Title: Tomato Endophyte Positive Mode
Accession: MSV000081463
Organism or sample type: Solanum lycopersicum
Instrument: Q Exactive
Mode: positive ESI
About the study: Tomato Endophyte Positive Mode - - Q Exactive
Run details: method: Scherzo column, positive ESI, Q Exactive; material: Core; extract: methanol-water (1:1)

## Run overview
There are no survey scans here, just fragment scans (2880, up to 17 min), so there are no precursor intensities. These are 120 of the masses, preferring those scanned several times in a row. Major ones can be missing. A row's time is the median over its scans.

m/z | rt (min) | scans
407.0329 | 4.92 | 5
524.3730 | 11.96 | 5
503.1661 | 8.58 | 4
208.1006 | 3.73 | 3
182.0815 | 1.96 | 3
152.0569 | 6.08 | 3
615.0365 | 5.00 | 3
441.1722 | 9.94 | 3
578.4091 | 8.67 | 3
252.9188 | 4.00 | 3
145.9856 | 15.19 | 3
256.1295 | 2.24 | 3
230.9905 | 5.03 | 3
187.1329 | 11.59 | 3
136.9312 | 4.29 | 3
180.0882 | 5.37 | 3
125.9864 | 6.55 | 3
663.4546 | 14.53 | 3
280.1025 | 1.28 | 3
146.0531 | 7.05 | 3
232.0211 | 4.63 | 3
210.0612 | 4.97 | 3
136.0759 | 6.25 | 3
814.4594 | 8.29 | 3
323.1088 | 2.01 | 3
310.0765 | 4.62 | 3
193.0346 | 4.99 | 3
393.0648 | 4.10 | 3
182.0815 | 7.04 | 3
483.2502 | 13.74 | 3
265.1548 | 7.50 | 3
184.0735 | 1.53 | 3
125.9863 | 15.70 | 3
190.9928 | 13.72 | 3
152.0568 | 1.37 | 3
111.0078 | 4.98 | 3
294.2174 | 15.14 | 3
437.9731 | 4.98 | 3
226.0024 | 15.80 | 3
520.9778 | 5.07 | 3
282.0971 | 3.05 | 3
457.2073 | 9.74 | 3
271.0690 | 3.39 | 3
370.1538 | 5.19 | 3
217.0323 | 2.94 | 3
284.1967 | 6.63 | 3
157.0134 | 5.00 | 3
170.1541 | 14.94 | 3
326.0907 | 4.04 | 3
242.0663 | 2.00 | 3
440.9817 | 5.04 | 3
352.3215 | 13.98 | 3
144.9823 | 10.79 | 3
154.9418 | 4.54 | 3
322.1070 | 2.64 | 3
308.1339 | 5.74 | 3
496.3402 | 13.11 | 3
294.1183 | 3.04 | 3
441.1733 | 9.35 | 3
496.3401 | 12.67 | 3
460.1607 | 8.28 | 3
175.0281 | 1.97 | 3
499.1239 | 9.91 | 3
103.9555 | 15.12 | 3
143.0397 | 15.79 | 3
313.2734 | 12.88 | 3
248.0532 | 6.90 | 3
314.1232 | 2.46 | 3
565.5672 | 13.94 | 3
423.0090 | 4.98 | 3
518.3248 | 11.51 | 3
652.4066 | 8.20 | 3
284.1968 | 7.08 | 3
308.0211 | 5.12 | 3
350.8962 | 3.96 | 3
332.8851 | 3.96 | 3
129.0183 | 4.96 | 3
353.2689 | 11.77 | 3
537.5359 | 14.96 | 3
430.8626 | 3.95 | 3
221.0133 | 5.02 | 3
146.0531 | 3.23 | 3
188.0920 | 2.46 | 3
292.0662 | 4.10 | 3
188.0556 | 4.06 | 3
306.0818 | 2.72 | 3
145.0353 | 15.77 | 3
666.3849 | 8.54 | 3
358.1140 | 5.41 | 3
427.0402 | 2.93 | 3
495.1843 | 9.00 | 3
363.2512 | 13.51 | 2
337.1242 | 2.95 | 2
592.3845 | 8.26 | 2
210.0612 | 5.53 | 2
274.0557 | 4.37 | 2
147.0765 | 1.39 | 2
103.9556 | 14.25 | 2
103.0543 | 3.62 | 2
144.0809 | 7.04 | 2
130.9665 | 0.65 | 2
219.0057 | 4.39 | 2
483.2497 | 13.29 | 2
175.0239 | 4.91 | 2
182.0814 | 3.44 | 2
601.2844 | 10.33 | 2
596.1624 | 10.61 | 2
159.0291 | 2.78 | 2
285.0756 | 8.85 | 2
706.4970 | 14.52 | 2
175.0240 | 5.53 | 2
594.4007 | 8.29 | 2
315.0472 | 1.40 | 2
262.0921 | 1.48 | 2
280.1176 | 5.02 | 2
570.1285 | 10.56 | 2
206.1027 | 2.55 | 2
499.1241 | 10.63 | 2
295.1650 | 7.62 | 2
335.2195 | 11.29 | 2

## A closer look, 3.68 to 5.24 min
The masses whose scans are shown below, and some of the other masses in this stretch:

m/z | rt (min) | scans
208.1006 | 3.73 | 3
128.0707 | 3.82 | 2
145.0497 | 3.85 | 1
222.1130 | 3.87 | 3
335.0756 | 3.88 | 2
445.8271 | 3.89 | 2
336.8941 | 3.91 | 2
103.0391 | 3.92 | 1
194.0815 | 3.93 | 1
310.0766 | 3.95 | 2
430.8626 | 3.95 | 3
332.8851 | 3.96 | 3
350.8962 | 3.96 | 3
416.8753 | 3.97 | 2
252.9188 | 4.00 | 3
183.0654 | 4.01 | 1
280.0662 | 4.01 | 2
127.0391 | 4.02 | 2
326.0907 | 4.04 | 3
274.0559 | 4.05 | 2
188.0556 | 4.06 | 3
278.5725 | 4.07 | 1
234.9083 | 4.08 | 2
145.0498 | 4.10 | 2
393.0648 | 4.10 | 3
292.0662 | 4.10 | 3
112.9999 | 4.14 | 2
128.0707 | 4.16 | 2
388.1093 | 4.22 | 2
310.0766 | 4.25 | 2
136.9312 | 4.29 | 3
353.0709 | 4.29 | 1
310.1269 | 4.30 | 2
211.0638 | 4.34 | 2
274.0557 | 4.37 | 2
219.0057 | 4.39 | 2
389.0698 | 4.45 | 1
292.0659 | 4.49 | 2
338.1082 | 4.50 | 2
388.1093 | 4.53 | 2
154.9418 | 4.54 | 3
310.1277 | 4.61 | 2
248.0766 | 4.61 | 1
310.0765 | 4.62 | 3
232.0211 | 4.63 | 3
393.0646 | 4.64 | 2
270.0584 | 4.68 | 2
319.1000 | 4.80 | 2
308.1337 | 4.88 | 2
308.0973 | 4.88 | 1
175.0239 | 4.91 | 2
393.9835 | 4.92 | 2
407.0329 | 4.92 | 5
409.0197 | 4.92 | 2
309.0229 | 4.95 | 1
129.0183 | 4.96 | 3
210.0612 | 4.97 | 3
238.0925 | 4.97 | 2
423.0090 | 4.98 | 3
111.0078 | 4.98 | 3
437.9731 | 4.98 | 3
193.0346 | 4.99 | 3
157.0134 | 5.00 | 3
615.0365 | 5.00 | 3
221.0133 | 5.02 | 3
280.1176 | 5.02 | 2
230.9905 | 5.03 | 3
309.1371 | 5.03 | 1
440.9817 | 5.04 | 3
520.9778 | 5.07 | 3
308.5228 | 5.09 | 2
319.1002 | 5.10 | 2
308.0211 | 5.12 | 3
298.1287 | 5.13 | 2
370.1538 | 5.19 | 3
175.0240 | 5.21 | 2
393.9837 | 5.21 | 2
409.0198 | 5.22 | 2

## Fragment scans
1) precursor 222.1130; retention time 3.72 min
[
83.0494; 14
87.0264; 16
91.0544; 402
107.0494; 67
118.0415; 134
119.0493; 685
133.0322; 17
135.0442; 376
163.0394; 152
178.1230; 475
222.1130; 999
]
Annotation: Composition C12H16NO3+; not identified further. Confidence 1.00.
Peak assignments:
- 222.1130 = precursor
- 178.1230 = C11H16NO+ (loss of CO2)
- 163.0394 = C9H7O3+ (loss of C3H9N)
- 135.0442 = C8H7O2+ (loss of C4H9NO)
- 119.0493 = C8H7O+
- 118.0415 = C8H6O+•
- 107.0494 = C7H7O+
- 91.0544 = C7H7+

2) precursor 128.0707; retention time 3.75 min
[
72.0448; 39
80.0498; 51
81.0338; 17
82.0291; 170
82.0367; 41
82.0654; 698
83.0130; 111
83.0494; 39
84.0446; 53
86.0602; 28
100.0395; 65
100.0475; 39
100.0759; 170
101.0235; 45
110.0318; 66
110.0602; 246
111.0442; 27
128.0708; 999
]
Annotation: Composition C6H10NO2+; not identified further. Confidence 1.00.
Peak assignments:
- 128.0708 = precursor
- 110.0602 = C6H8NO+ (loss of H2O)
- 100.0759 = C5H10NO+ (loss of CO)
- 100.0395 = C4H6NO2+ (loss of C2H4)
- 86.0602 = C4H8NO+ (loss of C2H2O)
- 84.0446 = C4H6NO+ (loss of C2H4O)
- 83.0494 = C5H7O+ (loss of CH3NO)
- 83.0130 = C4H3O2+ (loss of C2H7N)
- 82.0654 = C5H8N+ (loss of CH2O2)
- 82.0291 = C4H4NO+ (loss of C2H6O)
- 80.0498 = C5H6N+ (loss of CH4O2)
- 72.0448 = C3H6NO+ (loss of C3H4O)

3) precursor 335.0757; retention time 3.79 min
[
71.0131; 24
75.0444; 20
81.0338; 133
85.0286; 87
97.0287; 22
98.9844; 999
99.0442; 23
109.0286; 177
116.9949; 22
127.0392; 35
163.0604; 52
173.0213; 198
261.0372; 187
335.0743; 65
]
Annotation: Ion C9H20O11P+, likely [M+H]+ of C9H19O11P; structure open. Confidence 1.00.
Peak assignments:
- 335.0743 = precursor
- 261.0372 = C6H14O9P+ (loss of C3H6O2)
- 173.0213 = C3H10O6P+
- 163.0604 = C6H11O5+
- 109.0286 = C6H5O2+
- 98.9844 = H4O4P+
- 85.0286 = C4H5O2+
- 81.0338 = C5H5O+
Ranked candidates for C9H19O11P [M+H]+:
- Glycerylphosphoinositol, O=P(O)(OCC(O)CO)OC1C(O)C(O)C(O)C(O)C1O, p=0.39
- O=P(O)(OCC(O)CO)OC1OC(CO)C(O)C(O)C1O, p=0.04
- O=P(O)(OC(CO)CO)OC1C(O)C(O)C(O)C(O)C1O (in silico), p=0.03
- something else, p=0.54

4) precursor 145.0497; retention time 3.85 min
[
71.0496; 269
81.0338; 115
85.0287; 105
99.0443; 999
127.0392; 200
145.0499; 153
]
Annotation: Composition C6H9O4+; not identified further. Confidence 1.00.
Peak assignments:
- 145.0499 = precursor
- 127.0392 = C6H7O3+ (loss of H2O)
- 99.0443 = C5H7O2+ (loss of CH2O2)
- 85.0287 = C4H5O2+ (loss of C2H4O2)
- 81.0338 = C5H5O+ (loss of CH2O2 + H2O)
- 71.0496 = C4H7O+ (loss of C2H2O3)

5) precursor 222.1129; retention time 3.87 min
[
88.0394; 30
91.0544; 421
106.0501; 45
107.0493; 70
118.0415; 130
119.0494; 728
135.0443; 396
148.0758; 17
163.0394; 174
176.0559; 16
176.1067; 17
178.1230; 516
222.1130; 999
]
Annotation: Composition C12H16NO3+; not identified further. Confidence 1.00.
Peak assignments:
- 222.1130 = precursor
- 178.1230 = C11H16NO+ (loss of CO2)
- 163.0394 = C9H7O3+ (loss of C3H9N)
- 135.0443 = C8H7O2+ (loss of C4H9NO)
- 119.0494 = C8H7O+
- 118.0415 = C8H6O+•
- 107.0493 = C7H7O+
- 106.0501 = C3H8NO3+
- 91.0544 = C7H7+
- 88.0394 = C3H6NO2+

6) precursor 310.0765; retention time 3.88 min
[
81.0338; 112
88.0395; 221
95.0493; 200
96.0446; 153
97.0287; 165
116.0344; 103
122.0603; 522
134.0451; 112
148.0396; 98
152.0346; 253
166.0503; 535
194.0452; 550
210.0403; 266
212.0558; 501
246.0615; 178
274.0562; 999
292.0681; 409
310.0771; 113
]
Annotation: Tentative composition C10H16NO10+. Confidence 0.59.
Peak assignments:
- 310.0771 = precursor
- 292.0681 = C10H14NO9+ (loss of H2O)
- 274.0562 = C10H12NO8+ (loss of 2 H2O)
- 246.0615 = C9H12NO7+ (loss of CH2O2 + H2O)
- 212.0558 = C9H10NO5+
- 210.0403 = C9H8NO5+
- 194.0452 = C9H8NO4+
- 166.0503 = C8H8NO3+
- 152.0346 = C7H6NO3+
- 148.0396 = C8H6NO2+
- 134.0451 = C4H8NO4+
- 122.0603 = C7H8NO+
- 116.0344 = C4H6NO3+
- 97.0287 = C5H5O2+
- 96.0446 = C5H6NO+
- 95.0493 = C6H7O+
- 88.0395 = C3H6NO2+
- 81.0338 = C5H5O+

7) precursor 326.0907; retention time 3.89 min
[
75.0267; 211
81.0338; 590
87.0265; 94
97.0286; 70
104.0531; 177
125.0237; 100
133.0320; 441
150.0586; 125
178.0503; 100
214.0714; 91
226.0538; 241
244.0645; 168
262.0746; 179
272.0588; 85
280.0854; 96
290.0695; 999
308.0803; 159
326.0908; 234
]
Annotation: Ion C11H20NO8S+, likely [M+H]+ of C11H19NO8S; structure open. Confidence 0.99.
Peak assignments:
- 326.0908 = precursor
- 308.0803 = C11H18NO7S+ (loss of H2O)
- 290.0695 = C11H16NO6S+ (loss of 2 H2O)
- 280.0854 = C10H18NO6S+ (loss of CH2O2)
- 272.0588 = C11H14NO5S+ (loss of 3 H2O)
- 262.0746 = C10H16NO5S+ (loss of CH2O2 + H2O)
- 244.0645 = C10H14NO4S+
- 226.0538 = C10H12NO3S+
- 214.0714 = C9H12NO5+
- 178.0503 = C9H8NO3+
- 150.0586 = C5H12NO2S+
- 133.0320 = C5H9O2S+
- 125.0237 = C6H5O3+
- 104.0531 = C4H10NS+
- 97.0286 = C5H5O2+
- 87.0265 = C4H7S+
- 81.0338 = C5H5O+
- 75.0267 = C3H7S+
Ranked candidates for C11H19NO8S [M+H]+:
- CSCCC(NC(=O)C1OC(O)C(O)C(O)C1O)C(=O)O (in silico), p=0.17
- something else, p=0.83

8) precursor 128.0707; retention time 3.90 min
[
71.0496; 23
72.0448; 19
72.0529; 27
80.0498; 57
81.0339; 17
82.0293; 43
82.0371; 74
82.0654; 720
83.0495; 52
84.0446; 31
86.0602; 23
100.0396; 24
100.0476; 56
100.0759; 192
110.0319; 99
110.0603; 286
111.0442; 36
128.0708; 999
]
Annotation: Composition C6H10NO2+; not identified further. Confidence 1.00.
Peak assignments:
- 128.0708 = precursor
- 111.0442 = C6H7O2+ (loss of NH3)
- 110.0603 = C6H8NO+ (loss of H2O)
- 100.0759 = C5H10NO+ (loss of CO)
- 84.0446 = C4H6NO+ (loss of C2H4O)
- 83.0495 = C5H7O+ (loss of CH3NO)
- 82.0654 = C5H8N+ (loss of CH2O2)
- 82.0293 = C4H4NO+ (loss of C2H6O)
- 80.0498 = C5H6N+ (loss of CH4O2)

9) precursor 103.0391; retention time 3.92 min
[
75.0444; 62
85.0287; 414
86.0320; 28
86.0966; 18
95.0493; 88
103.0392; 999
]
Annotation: Ion C4H7O3+, likely [M+H]+ of C4H6O3; structure open. Confidence 0.96.
Peak assignments:
- 103.0392 = precursor
- 85.0287 = C4H5O2+ (loss of H2O)
- 75.0444 = C3H7O2+ (loss of CO)
Ranked candidates for C4H6O3 [M+H]+:
- Acetoacetic acid, CC(=O)CC(=O)O, p=0.19
- 3-hydroxyoxolan-2-one, O=C1OCCC1O, p=0.07
- O=C1CC(O)CO1, p=0.05
- 2-Oxobutyric acid, CCC(=O)C(=O)O, p=0.04
- something else, p=0.65

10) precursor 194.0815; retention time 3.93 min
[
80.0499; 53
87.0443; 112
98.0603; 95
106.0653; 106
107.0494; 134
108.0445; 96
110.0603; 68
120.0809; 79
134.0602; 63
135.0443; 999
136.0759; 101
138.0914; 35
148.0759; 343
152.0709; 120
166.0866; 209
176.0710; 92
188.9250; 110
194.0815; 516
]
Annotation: Composition C10H12NO3+; not identified further. Confidence 0.99.
Peak assignments:
- 194.0815 = precursor
- 176.0710 = C10H10NO2+ (loss of H2O)
- 166.0866 = C9H12NO2+ (loss of CO)
- 152.0709 = C8H10NO2+ (loss of C2H2O)
- 148.0759 = C9H10NO+ (loss of CH2O2)
- 136.0759 = C8H10NO+ (loss of C2H2O2)
- 135.0443 = C8H7O2+ (loss of C2H5NO)
- 134.0602 = C8H8NO+ (loss of C2H4O2)
- 120.0809 = C8H10N+ (loss of C2H2O3)
- 110.0603 = C6H8NO+ (loss of C4H4O2)
- 108.0445 = C6H6NO+ (loss of C4H6O2)
- 107.0494 = C7H7O+ (loss of C3H5NO2)
- 106.0653 = C7H8N+ (loss of C3H4O3)
- 98.0603 = C5H8NO+ (loss of C5H4O2)
- 87.0443 = C4H7O2+
- 80.0499 = C5H6N+

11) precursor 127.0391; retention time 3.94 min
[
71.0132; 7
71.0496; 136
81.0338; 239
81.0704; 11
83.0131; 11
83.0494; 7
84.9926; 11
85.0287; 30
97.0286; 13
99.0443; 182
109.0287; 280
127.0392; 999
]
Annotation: Composition C6H7O3+; not identified further. Confidence 1.00.
Peak assignments:
- 127.0392 = precursor
- 109.0287 = C6H5O2+ (loss of H2O)
- 99.0443 = C5H7O2+ (loss of CO)
- 97.0286 = C5H5O2+ (loss of CH2O)
- 85.0287 = C4H5O2+ (loss of C2H2O)
- 83.0131 = C4H3O2+ (loss of C2H4O)
- 81.0338 = C5H5O+ (loss of CH2O2)
- 71.0496 = C4H7O+ (loss of C2O2)

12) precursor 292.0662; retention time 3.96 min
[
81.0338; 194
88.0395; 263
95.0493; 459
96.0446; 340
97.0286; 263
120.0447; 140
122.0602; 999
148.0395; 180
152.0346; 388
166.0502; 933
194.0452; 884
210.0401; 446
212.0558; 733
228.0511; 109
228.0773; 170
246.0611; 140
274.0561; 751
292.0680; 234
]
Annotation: Formula only (level 4): ion C10H14NO9+; adduct uncertain.
Peak assignments:
- 292.0680 = precursor
- 274.0561 = C10H12NO8+ (loss of H2O)
- 246.0611 = C9H12NO7+ (loss of CH2O2)
- 228.0511 = C9H10NO6+ (loss of CH2O2 + H2O)
- 212.0558 = C9H10NO5+ (loss of CH4O4)
- 210.0401 = C9H8NO5+
- 194.0452 = C9H8NO4+
- 166.0502 = C8H8NO3+
- 152.0346 = C7H6NO3+
- 148.0395 = C8H6NO2+
- 122.0602 = C7H8NO+
- 120.0447 = C7H6NO+
- 97.0286 = C5H5O2+
- 96.0446 = C5H6NO+
- 95.0493 = C6H7O+
- 88.0395 = C3H6NO2+
- 81.0338 = C5H5O+

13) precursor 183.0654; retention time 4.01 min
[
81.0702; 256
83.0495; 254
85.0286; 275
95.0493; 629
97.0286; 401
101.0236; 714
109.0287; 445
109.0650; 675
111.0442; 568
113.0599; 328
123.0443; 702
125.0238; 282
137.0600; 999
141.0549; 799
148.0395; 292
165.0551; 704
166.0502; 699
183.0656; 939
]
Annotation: Composition C9H11O4+; not identified further. Confidence 1.00.
Peak assignments:
- 183.0656 = precursor
- 165.0551 = C9H9O3+ (loss of H2O)
- 141.0549 = C7H9O3+ (loss of C2H2O)
- 137.0600 = C8H9O2+ (loss of CH2O2)
- 125.0238 = C6H5O3+ (loss of C3H6O)
- 123.0443 = C7H7O2+ (loss of C2H4O2)
- 113.0599 = C6H9O2+ (loss of C3H2O2)
- 111.0442 = C6H7O2+ (loss of C3H4O2)
- 109.0650 = C7H9O+ (loss of C2H2O3)
- 109.0287 = C6H5O2+ (loss of C3H6O2)
- 101.0236 = C4H5O3+ (loss of C5H6O)
- 97.0286 = C5H5O2+ (loss of C4H6O2)
- 95.0493 = C6H7O+ (loss of C3H4O3)
- 85.0286 = C4H5O2+ (loss of C5H6O2)
- 83.0495 = C5H7O+
- 81.0702 = C6H9+

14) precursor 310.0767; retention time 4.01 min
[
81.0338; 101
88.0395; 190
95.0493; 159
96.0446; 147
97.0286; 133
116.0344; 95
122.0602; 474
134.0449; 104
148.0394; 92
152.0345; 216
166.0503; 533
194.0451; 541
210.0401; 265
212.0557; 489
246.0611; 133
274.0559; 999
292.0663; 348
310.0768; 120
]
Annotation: Tentative composition C10H16NO10+. Confidence 0.59.
Peak assignments:
- 310.0768 = precursor
- 292.0663 = C10H14NO9+ (loss of H2O)
- 274.0559 = C10H12NO8+ (loss of 2 H2O)
- 246.0611 = C9H12NO7+ (loss of CH2O2 + H2O)
- 212.0557 = C9H10NO5+
- 210.0401 = C9H8NO5+
- 194.0451 = C9H8NO4+
- 166.0503 = C8H8NO3+
- 152.0345 = C7H6NO3+
- 148.0394 = C8H6NO2+
- 134.0449 = C4H8NO4+
- 122.0602 = C7H8NO+
- 116.0344 = C4H6NO3+
- 97.0286 = C5H5O2+
- 96.0446 = C5H6NO+
- 95.0493 = C6H7O+
- 88.0395 = C3H6NO2+
- 81.0338 = C5H5O+

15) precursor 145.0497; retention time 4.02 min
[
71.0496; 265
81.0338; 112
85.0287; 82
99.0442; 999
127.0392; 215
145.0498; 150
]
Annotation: Composition C6H9O4+; not identified further. Confidence 1.00.
Peak assignments:
- 145.0498 = precursor
- 127.0392 = C6H7O3+ (loss of H2O)
- 99.0442 = C5H7O2+ (loss of CH2O2)
- 85.0287 = C4H5O2+ (loss of C2H4O2)
- 81.0338 = C5H5O+ (loss of CH2O2 + H2O)
- 71.0496 = C4H7O+ (loss of C2H2O3)

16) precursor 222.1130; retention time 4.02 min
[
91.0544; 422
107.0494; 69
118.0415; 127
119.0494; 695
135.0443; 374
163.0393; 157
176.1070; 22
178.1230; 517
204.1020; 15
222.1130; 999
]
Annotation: Composition C12H16NO3+; not identified further. Confidence 1.00.
Peak assignments:
- 222.1130 = precursor
- 178.1230 = C11H16NO+ (loss of CO2)
- 163.0393 = C9H7O3+ (loss of C3H9N)
- 135.0443 = C8H7O2+ (loss of C4H9NO)
- 119.0494 = C8H7O+
- 118.0415 = C8H6O+•
- 107.0494 = C7H7O+
- 91.0544 = C7H7+

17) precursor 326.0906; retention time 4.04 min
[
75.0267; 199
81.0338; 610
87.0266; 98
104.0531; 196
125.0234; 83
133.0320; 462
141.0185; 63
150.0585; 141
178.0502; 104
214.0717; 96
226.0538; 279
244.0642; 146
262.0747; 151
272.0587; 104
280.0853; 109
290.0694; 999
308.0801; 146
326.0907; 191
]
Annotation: Ion C11H20NO8S+, likely [M+H]+ of C11H19NO8S; structure open. Confidence 0.99.
Peak assignments:
- 326.0907 = precursor
- 308.0801 = C11H18NO7S+ (loss of H2O)
- 290.0694 = C11H16NO6S+ (loss of 2 H2O)
- 280.0853 = C10H18NO6S+ (loss of CH2O2)
- 272.0587 = C11H14NO5S+ (loss of 3 H2O)
- 262.0747 = C10H16NO5S+ (loss of CH2O2 + H2O)
- 244.0642 = C10H14NO4S+
- 226.0538 = C10H12NO3S+
- 214.0717 = C9H12NO5+
- 178.0502 = C9H8NO3+
- 150.0585 = C5H12NO2S+
- 141.0185 = C6H5O4+
- 133.0320 = C5H9O2S+
- 125.0234 = C6H5O3+
- 104.0531 = C4H10NS+
- 87.0266 = C4H7S+
- 81.0338 = C5H5O+
- 75.0267 = C3H7S+
Ranked candidates for C11H19NO8S [M+H]+:
- CSCCC(NC(=O)C1OC(O)C(O)C(O)C1O)C(=O)O (in silico), p=0.17
- something else, p=0.83

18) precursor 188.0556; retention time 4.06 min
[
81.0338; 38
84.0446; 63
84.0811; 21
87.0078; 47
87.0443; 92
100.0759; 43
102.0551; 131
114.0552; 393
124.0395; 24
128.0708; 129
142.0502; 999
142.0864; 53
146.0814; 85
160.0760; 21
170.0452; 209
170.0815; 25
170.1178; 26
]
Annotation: Composition C7H10NO5+; not identified further. Confidence 0.99.
Peak assignments:
- 170.0452 = C7H8NO4+ (loss of H2O)
- 142.0502 = C6H8NO3+ (loss of CH2O2)
- 114.0552 = C5H8NO2+ (loss of C2H2O3)
- 102.0551 = C4H8NO2+ (loss of C3H2O3)
- 100.0759 = C5H10NO+ (loss of C2O4)
- 87.0443 = C4H7O2+
- 87.0078 = C3H3O3+
- 84.0446 = C4H6NO+

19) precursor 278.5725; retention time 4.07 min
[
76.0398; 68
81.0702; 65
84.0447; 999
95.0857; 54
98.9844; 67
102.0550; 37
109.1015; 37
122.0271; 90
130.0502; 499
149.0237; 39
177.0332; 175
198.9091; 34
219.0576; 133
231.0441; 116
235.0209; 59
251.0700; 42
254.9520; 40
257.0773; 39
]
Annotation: By mass alone: 76.0398 C2H6NO2+. Formula: undetermined. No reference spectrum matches.

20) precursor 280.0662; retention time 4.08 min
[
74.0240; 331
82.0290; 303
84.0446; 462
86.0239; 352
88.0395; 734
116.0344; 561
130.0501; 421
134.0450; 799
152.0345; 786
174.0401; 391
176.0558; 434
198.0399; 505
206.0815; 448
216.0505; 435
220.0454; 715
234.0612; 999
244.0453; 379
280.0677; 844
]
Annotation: Ion C9H14NO9+, likely [M+H]+ of C9H13NO9; structure open. Confidence 0.83. Likely class: Carboxylic acids and derivatives.
Peak assignments:
- 280.0677 = precursor
- 244.0453 = C9H10NO7+ (loss of 2 H2O)
- 234.0612 = C8H12NO7+ (loss of CH2O2)
- 220.0454 = C7H10NO7+ (loss of C2H4O2)
- 216.0505 = C8H10NO6+ (loss of CH2O2 + H2O)
- 198.0399 = C8H8NO5+
- 176.0558 = C6H10NO5+
- 174.0401 = C6H8NO5+
- 152.0345 = C7H6NO3+
- 134.0450 = C4H8NO4+
- 130.0501 = C5H8NO3+
- 116.0344 = C4H6NO3+
- 88.0395 = C3H6NO2+
- 86.0239 = C3H4NO2+
- 84.0446 = C4H6NO+
- 82.0290 = C4H4NO+
- 74.0240 = C2H4NO2+
Ranked candidates for C9H13NO9 [M+H]+:
- O=C(O)CC(NC(C(=O)O)C(O)CC(=O)O)C(=O)O (in silico), p=0.06
- 2-(1,2-dicarboxyethylamino)-4-hydroxypentanedioic acid, O=C(O)CC(NC(CC(O)C(=O)O)C(=O)O)C(=O)O, p=0.04
- something else, p=0.90

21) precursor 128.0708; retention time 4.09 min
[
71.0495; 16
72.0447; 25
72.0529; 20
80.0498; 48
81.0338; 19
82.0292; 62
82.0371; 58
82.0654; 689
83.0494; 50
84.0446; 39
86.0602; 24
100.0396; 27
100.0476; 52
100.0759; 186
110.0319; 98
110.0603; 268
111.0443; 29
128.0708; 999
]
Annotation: Composition C6H10NO2+; not identified further. Confidence 1.00.
Peak assignments:
- 128.0708 = precursor
- 111.0443 = C6H7O2+ (loss of NH3)
- 110.0603 = C6H8NO+ (loss of H2O)
- 100.0759 = C5H10NO+ (loss of CO)
- 84.0446 = C4H6NO+ (loss of C2H4O)
- 83.0494 = C5H7O+ (loss of CH3NO)
- 82.0654 = C5H8N+ (loss of CH2O2)
- 82.0292 = C4H4NO+ (loss of C2H6O)
- 80.0498 = C5H6N+ (loss of CH4O2)

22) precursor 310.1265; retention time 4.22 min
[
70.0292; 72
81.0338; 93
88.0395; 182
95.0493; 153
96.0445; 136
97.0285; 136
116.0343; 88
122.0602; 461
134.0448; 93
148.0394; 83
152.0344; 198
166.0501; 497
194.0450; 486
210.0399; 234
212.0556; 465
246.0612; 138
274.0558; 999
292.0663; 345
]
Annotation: Tentative composition C15H20NO6+. Confidence 0.74.
Peak assignments:
- 212.0556 = C9H10NO5+ (loss of C6H10O)
- 210.0399 = C9H8NO5+
- 194.0450 = C9H8NO4+
- 166.0501 = C8H8NO3+
- 152.0344 = C7H6NO3+
- 148.0394 = C8H6NO2+
- 134.0448 = C4H8NO4+
- 122.0602 = C7H8NO+
- 116.0343 = C4H6NO3+
- 97.0285 = C5H5O2+
- 96.0445 = C5H6NO+
- 95.0493 = C6H7O+
- 88.0395 = C3H6NO2+
- 81.0338 = C5H5O+
- 70.0292 = C3H4NO+

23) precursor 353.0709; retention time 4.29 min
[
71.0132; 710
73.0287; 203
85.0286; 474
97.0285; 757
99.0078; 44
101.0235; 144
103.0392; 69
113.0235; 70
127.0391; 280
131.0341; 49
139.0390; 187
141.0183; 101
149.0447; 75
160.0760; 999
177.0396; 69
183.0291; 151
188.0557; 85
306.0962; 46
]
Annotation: Ion C12H17O12+, likely [M+H]+ of C12H16O12; structure open. Confidence 0.71.
Peak assignments:
- 183.0291 = C8H7O5+
- 177.0396 = C6H9O6+
- 149.0447 = C5H9O5+
- 141.0183 = C6H5O4+
- 139.0390 = C7H7O3+
- 131.0341 = C5H7O4+
- 127.0391 = C6H7O3+
- 113.0235 = C5H5O3+
- 103.0392 = C4H7O3+
- 101.0235 = C4H5O3+
- 99.0078 = C4H3O3+
- 97.0285 = C5H5O2+
- 85.0286 = C4H5O2+
- 73.0287 = C3H5O2+
- 71.0132 = C3H3O2+
Ranked candidates:
- Digalacturonate, O=C(O)C1OC(OC2C(C(=O)O)OC(O)C(O)C2O)C(O)C(O)C1O as [M+H-H2O]+, p=0.11
- O=C1OC(CO)C(=O)OC(CO)C(=O)OC(CO)C(=O)OC1CO as [M+H]+, p=0.09
- O=CC(O)C(O)C(O)C(O)C(=O)OC(C=O)C(O)C(O)C(O)C(=O)O as [M+H-H2O]+, p=0.06
- O=C1OC(CO)(C(=O)C(O)CO)C(=O)OC(CO)C(=O)OC1CO as [M+H]+, p=0.04
- something else, p=0.70

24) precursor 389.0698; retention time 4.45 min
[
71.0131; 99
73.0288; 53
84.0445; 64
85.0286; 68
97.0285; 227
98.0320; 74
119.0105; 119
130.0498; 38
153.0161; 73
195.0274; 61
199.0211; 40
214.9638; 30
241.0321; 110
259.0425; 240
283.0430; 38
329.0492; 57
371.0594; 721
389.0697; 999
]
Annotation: Tentative composition C13H18NaO12+. A better scan would help confirm this. Confidence 0.70.
Peak assignments:
- 389.0697 = precursor
- 371.0594 = C13H16NaO11+ (loss of H2O)
- 329.0492 = C11H14NaO10+ (loss of C2H4O2)
- 283.0430 = C10H12NaO8+
- 259.0425 = C8H12NaO8+
- 241.0321 = C8H10NaO7+
- 199.0211 = C6H8NaO6+
- 195.0274 = C7H8NaO5+
- 153.0161 = C5H6NaO4+
- 119.0105 = C5H4NaO2+
- 97.0285 = C5H5O2+
- 85.0286 = C4H5O2+
- 73.0288 = C3H5O2+
- 71.0131 = C3H3O2+

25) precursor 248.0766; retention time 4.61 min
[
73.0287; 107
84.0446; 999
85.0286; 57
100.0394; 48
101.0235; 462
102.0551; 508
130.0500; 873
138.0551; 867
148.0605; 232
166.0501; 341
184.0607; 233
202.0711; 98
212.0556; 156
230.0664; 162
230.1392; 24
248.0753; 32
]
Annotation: Tentatively N(2)-Succinylglutamate, O=C(O)CCC(=O)NC(CCC(=O)O)C(=O)O (C9H13NO7, [M+H]+). Confidence 0.64. Likely class: Carboxylic acids and derivatives.
Peak assignments:
- 248.0753 = precursor
- 230.0664 = C9H12NO6+ (loss of H2O)
- 212.0556 = C9H10NO5+ (loss of 2 H2O)
- 202.0711 = C8H12NO5+ (loss of CH2O2)
- 184.0607 = C8H10NO4+ (loss of CH2O2 + H2O)
- 166.0501 = C8H8NO3+
- 148.0605 = C5H10NO4+
- 138.0551 = C7H8NO2+
- 130.0500 = C5H8NO3+
- 102.0551 = C4H8NO2+
- 101.0235 = C4H5O3+
- 100.0394 = C4H6NO2+
- 85.0286 = C4H5O2+
- 84.0446 = C4H6NO+
- 73.0287 = C3H5O2+
Ranked candidates for C9H13NO7 [M+H]+:
- N(2)-Succinylglutamate, O=C(O)CCC(=O)NC(CCC(=O)O)C(=O)O, p=0.64
- something else, p=0.36

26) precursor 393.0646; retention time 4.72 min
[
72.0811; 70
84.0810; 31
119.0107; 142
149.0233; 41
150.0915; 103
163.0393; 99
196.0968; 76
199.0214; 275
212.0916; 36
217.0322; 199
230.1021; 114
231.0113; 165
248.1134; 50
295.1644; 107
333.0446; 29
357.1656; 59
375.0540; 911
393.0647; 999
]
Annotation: Tentatively Digalacturonate, O=C(O)C1OC(OC2C(C(=O)O)OC(O)C(O)C2O)C(O)C(O)C1O or a related isomer (C12H18O13, [M+Na]+). Confidence 0.66.
Peak assignments:
- 393.0647 = precursor
- 375.0540 = C12H16NaO12+ (loss of H2O)
- 231.0113 = C6H8NaO8+
- 217.0322 = C6H10NaO7+
- 199.0214 = C6H8NaO6+
- 163.0393 = C9H7O3+
- 149.0233 = C8H5O3+
- 119.0107 = C5H4NaO2+

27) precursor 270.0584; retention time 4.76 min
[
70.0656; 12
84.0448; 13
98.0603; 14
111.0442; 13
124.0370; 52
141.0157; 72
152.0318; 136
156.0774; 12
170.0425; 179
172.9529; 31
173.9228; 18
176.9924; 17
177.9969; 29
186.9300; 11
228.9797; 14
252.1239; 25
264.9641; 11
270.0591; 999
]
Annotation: Elutes with scan 25, and together they fit one molecule, C9H13NO7, as [M+H]+ there and [M+Na]+ here. Tentatively N(2)-Succinylglutamate, O=C(O)CCC(=O)NC(CCC(=O)O)C(=O)O (C9H13NO7, [M+Na]+). Confidence 0.63. Likely class: Carboxylic acids and derivatives.
Peak assignments:
- 270.0591 = precursor
- 177.9969 = C2H5NNaO7+ (loss of C7H8)
- 170.0425 = C5H9NNaO4+
- 152.0318 = C5H7NNaO3+
- 141.0157 = C4H6NaO4+
- 124.0370 = C4H7NNaO2+
- 111.0442 = C6H7O2+
- 98.0603 = C5H8NO+
- 84.0448 = C4H6NO+
- 70.0656 = C4H8N+
Ranked candidates for C9H13NO7 [M+Na]+:
- N(2)-Succinylglutamate, O=C(O)CCC(=O)NC(CCC(=O)O)C(=O)O, p=0.63
- something else, p=0.37

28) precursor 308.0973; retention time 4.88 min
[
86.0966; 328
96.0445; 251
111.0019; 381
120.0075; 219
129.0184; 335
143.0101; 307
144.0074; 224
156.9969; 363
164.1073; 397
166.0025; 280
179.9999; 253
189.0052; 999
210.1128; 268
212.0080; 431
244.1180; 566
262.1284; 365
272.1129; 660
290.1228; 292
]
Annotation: By mass alone: 164.1073 C10H14NO+, 96.0445 C5H6NO+, 86.0966 C5H12N+. Formula: undetermined. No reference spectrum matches.

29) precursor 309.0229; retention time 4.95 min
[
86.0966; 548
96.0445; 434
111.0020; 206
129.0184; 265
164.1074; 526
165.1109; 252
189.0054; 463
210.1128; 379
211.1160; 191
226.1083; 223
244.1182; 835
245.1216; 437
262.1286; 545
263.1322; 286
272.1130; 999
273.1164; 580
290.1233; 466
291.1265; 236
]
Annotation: By mass alone: 96.0445 C5H6NO+, 86.0966 C5H12N+. Formula: undetermined. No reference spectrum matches.

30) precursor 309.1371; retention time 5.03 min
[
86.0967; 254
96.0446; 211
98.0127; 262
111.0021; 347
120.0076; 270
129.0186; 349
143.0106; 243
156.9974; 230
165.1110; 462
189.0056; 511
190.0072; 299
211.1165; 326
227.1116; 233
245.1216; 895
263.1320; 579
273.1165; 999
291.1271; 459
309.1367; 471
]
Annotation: Precursor loses H2O to 291.1271, 2 H2O to 273.1165, CH2O2 to 263.1320, CH2O2 + H2O to 245.1216. By mass alone: 96.0446 C5H6NO+, 86.0967 C5H12N+. Formula: undetermined. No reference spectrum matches.

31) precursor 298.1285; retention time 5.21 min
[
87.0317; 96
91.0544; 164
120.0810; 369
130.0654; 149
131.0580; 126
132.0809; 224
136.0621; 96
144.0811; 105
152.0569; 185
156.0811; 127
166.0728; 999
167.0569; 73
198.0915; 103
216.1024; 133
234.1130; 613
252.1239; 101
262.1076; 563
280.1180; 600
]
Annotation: Ion C14H20NO6+, likely [M+H]+ of C14H19NO6; structure open. Confidence 0.96.
Peak assignments:
- 280.1180 = C14H18NO5+ (loss of H2O)
- 262.1076 = C14H16NO4+ (loss of 2 H2O)
- 252.1239 = C13H18NO4+ (loss of CH2O2)
- 234.1130 = C13H16NO3+ (loss of CH2O2 + H2O)
- 216.1024 = C13H14NO2+
- 198.0915 = C13H12NO+
- 156.0811 = C11H10N+
- 144.0811 = C10H10N+
- 132.0809 = C9H10N+
- 130.0654 = C9H8N+
- 120.0810 = C8H10N+
- 91.0544 = C7H7+
Ranked candidates for C14H19NO6 [M+H]+:
- O=C(O)C(Cc1ccccc1)NCC(=O)C(O)C(O)CO, p=0.17
- O=C(O)C(Cc1ccccc1)NCC1(O)OCC(O)C1O, p=0.14
- something else, p=0.69

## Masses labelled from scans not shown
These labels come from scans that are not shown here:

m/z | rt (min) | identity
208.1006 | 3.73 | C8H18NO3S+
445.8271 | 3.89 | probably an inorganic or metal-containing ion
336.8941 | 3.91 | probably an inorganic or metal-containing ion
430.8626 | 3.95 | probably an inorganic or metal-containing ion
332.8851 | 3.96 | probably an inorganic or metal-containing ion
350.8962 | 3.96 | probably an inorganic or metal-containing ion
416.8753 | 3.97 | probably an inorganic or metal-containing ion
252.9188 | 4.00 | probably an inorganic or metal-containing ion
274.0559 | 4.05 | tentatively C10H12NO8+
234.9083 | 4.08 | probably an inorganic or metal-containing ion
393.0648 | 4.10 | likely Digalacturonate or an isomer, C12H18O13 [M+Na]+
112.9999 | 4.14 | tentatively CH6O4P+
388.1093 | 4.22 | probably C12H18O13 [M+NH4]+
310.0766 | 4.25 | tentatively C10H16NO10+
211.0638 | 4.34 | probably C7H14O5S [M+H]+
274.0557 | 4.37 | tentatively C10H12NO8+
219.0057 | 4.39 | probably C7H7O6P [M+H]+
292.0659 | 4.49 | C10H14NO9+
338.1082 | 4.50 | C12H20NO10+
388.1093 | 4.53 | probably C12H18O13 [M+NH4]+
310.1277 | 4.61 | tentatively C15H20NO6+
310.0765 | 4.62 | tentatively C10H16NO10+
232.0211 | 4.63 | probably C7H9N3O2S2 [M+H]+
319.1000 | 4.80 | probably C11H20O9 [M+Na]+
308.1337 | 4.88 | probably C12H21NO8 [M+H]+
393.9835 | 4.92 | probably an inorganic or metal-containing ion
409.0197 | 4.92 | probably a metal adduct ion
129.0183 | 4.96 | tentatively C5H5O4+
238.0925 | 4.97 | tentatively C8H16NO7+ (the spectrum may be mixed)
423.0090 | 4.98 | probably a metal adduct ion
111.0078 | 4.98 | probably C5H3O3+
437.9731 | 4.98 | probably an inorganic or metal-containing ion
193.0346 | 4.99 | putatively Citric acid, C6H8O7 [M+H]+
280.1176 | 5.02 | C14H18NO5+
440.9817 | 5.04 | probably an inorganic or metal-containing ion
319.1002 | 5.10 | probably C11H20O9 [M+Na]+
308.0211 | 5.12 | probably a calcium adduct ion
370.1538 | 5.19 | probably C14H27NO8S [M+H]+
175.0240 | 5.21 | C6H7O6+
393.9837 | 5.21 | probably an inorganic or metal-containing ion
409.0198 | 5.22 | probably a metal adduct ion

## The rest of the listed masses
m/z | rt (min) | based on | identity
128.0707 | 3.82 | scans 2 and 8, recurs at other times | C6H10NO2+ (perhaps background, or a peak's tail)
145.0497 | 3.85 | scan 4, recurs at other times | C6H9O4+ (perhaps background, or a peak's tail)
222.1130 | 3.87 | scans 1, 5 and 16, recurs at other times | C12H16NO3+ (perhaps background, or a peak's tail)
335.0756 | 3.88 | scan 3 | probably C9H19O11P [M+H]+
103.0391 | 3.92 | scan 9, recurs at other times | probably C4H6O3 [M+H]+ (perhaps background, or a peak's tail)
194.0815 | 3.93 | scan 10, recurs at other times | C10H12NO3+ (perhaps background, or a peak's tail)
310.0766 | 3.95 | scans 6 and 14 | tentatively C10H16NO10+
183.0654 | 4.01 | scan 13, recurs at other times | C9H11O4+ (perhaps background, or a peak's tail)
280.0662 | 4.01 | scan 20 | probably C9H13NO9 [M+H]+
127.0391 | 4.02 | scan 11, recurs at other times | C6H7O3+ (perhaps background, or a peak's tail)
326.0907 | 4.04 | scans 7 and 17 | probably C11H19NO8S [M+H]+
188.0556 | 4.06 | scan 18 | C7H10NO5+
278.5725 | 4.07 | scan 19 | not assigned
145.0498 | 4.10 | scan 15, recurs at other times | C6H9O4+ (perhaps background, or a peak's tail)
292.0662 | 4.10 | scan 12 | C10H14NO9+
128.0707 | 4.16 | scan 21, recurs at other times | C6H10NO2+ (perhaps background, or a peak's tail)
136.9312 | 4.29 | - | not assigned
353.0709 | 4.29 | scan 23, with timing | probably [M+H-H2O]+ of the molecule that gives 388.1093 (C12H18O13)
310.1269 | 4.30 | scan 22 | tentatively C15H20NO6+
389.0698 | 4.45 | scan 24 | tentatively C13H18NaO12+
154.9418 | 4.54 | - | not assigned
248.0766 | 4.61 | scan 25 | tentatively N(2)-Succinylglutamate, C9H13NO7 [M+H]+
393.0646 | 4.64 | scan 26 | tentatively Digalacturonate or an isomer, C12H18O13 [M+Na]+
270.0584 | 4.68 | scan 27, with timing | probably [M+Na]+ of the molecule that gives 248.0766 (tentatively N(2)-Succinylglutamate)
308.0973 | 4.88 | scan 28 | not assigned
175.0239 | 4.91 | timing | probably [M+H-H2O]+ of the molecule that gives 193.0346 (putatively Citric acid)
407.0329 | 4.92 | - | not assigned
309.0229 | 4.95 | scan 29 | not assigned
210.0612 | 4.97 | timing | probably [M+NH4]+ of the molecule that gives 193.0346 (putatively Citric acid)
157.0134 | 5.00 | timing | probably [M+H-2H2O]+ of the molecule that gives 193.0346 (putatively Citric acid)
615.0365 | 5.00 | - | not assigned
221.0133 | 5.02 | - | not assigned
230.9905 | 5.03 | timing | probably [M+K]+ of the molecule that gives 193.0346 (putatively Citric acid)
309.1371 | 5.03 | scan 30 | not assigned
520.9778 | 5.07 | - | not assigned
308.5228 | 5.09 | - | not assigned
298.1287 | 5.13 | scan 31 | probably C14H19NO6 [M+H]+

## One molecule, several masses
- At 4.22 min, 2 masses probably come from one molecule, C12H18O13: 388.1093 [M+NH4]+ and 353.0709 [M+H-H2O]+.
- At 4.61 min, 2 masses probably come from one molecule, tentatively N(2)-Succinylglutamate (C9H13NO7): 248.0766 [M+H]+ and 270.0584 [M+Na]+.
- At 4.99 min, 5 masses probably come from one molecule, putatively Citric acid (C6H8O7): 193.0346 [M+H]+, 210.0612 [M+NH4]+, 230.9905 [M+K]+, 175.0239 [M+H-H2O]+ and 157.0134 [M+H-2H2O]+.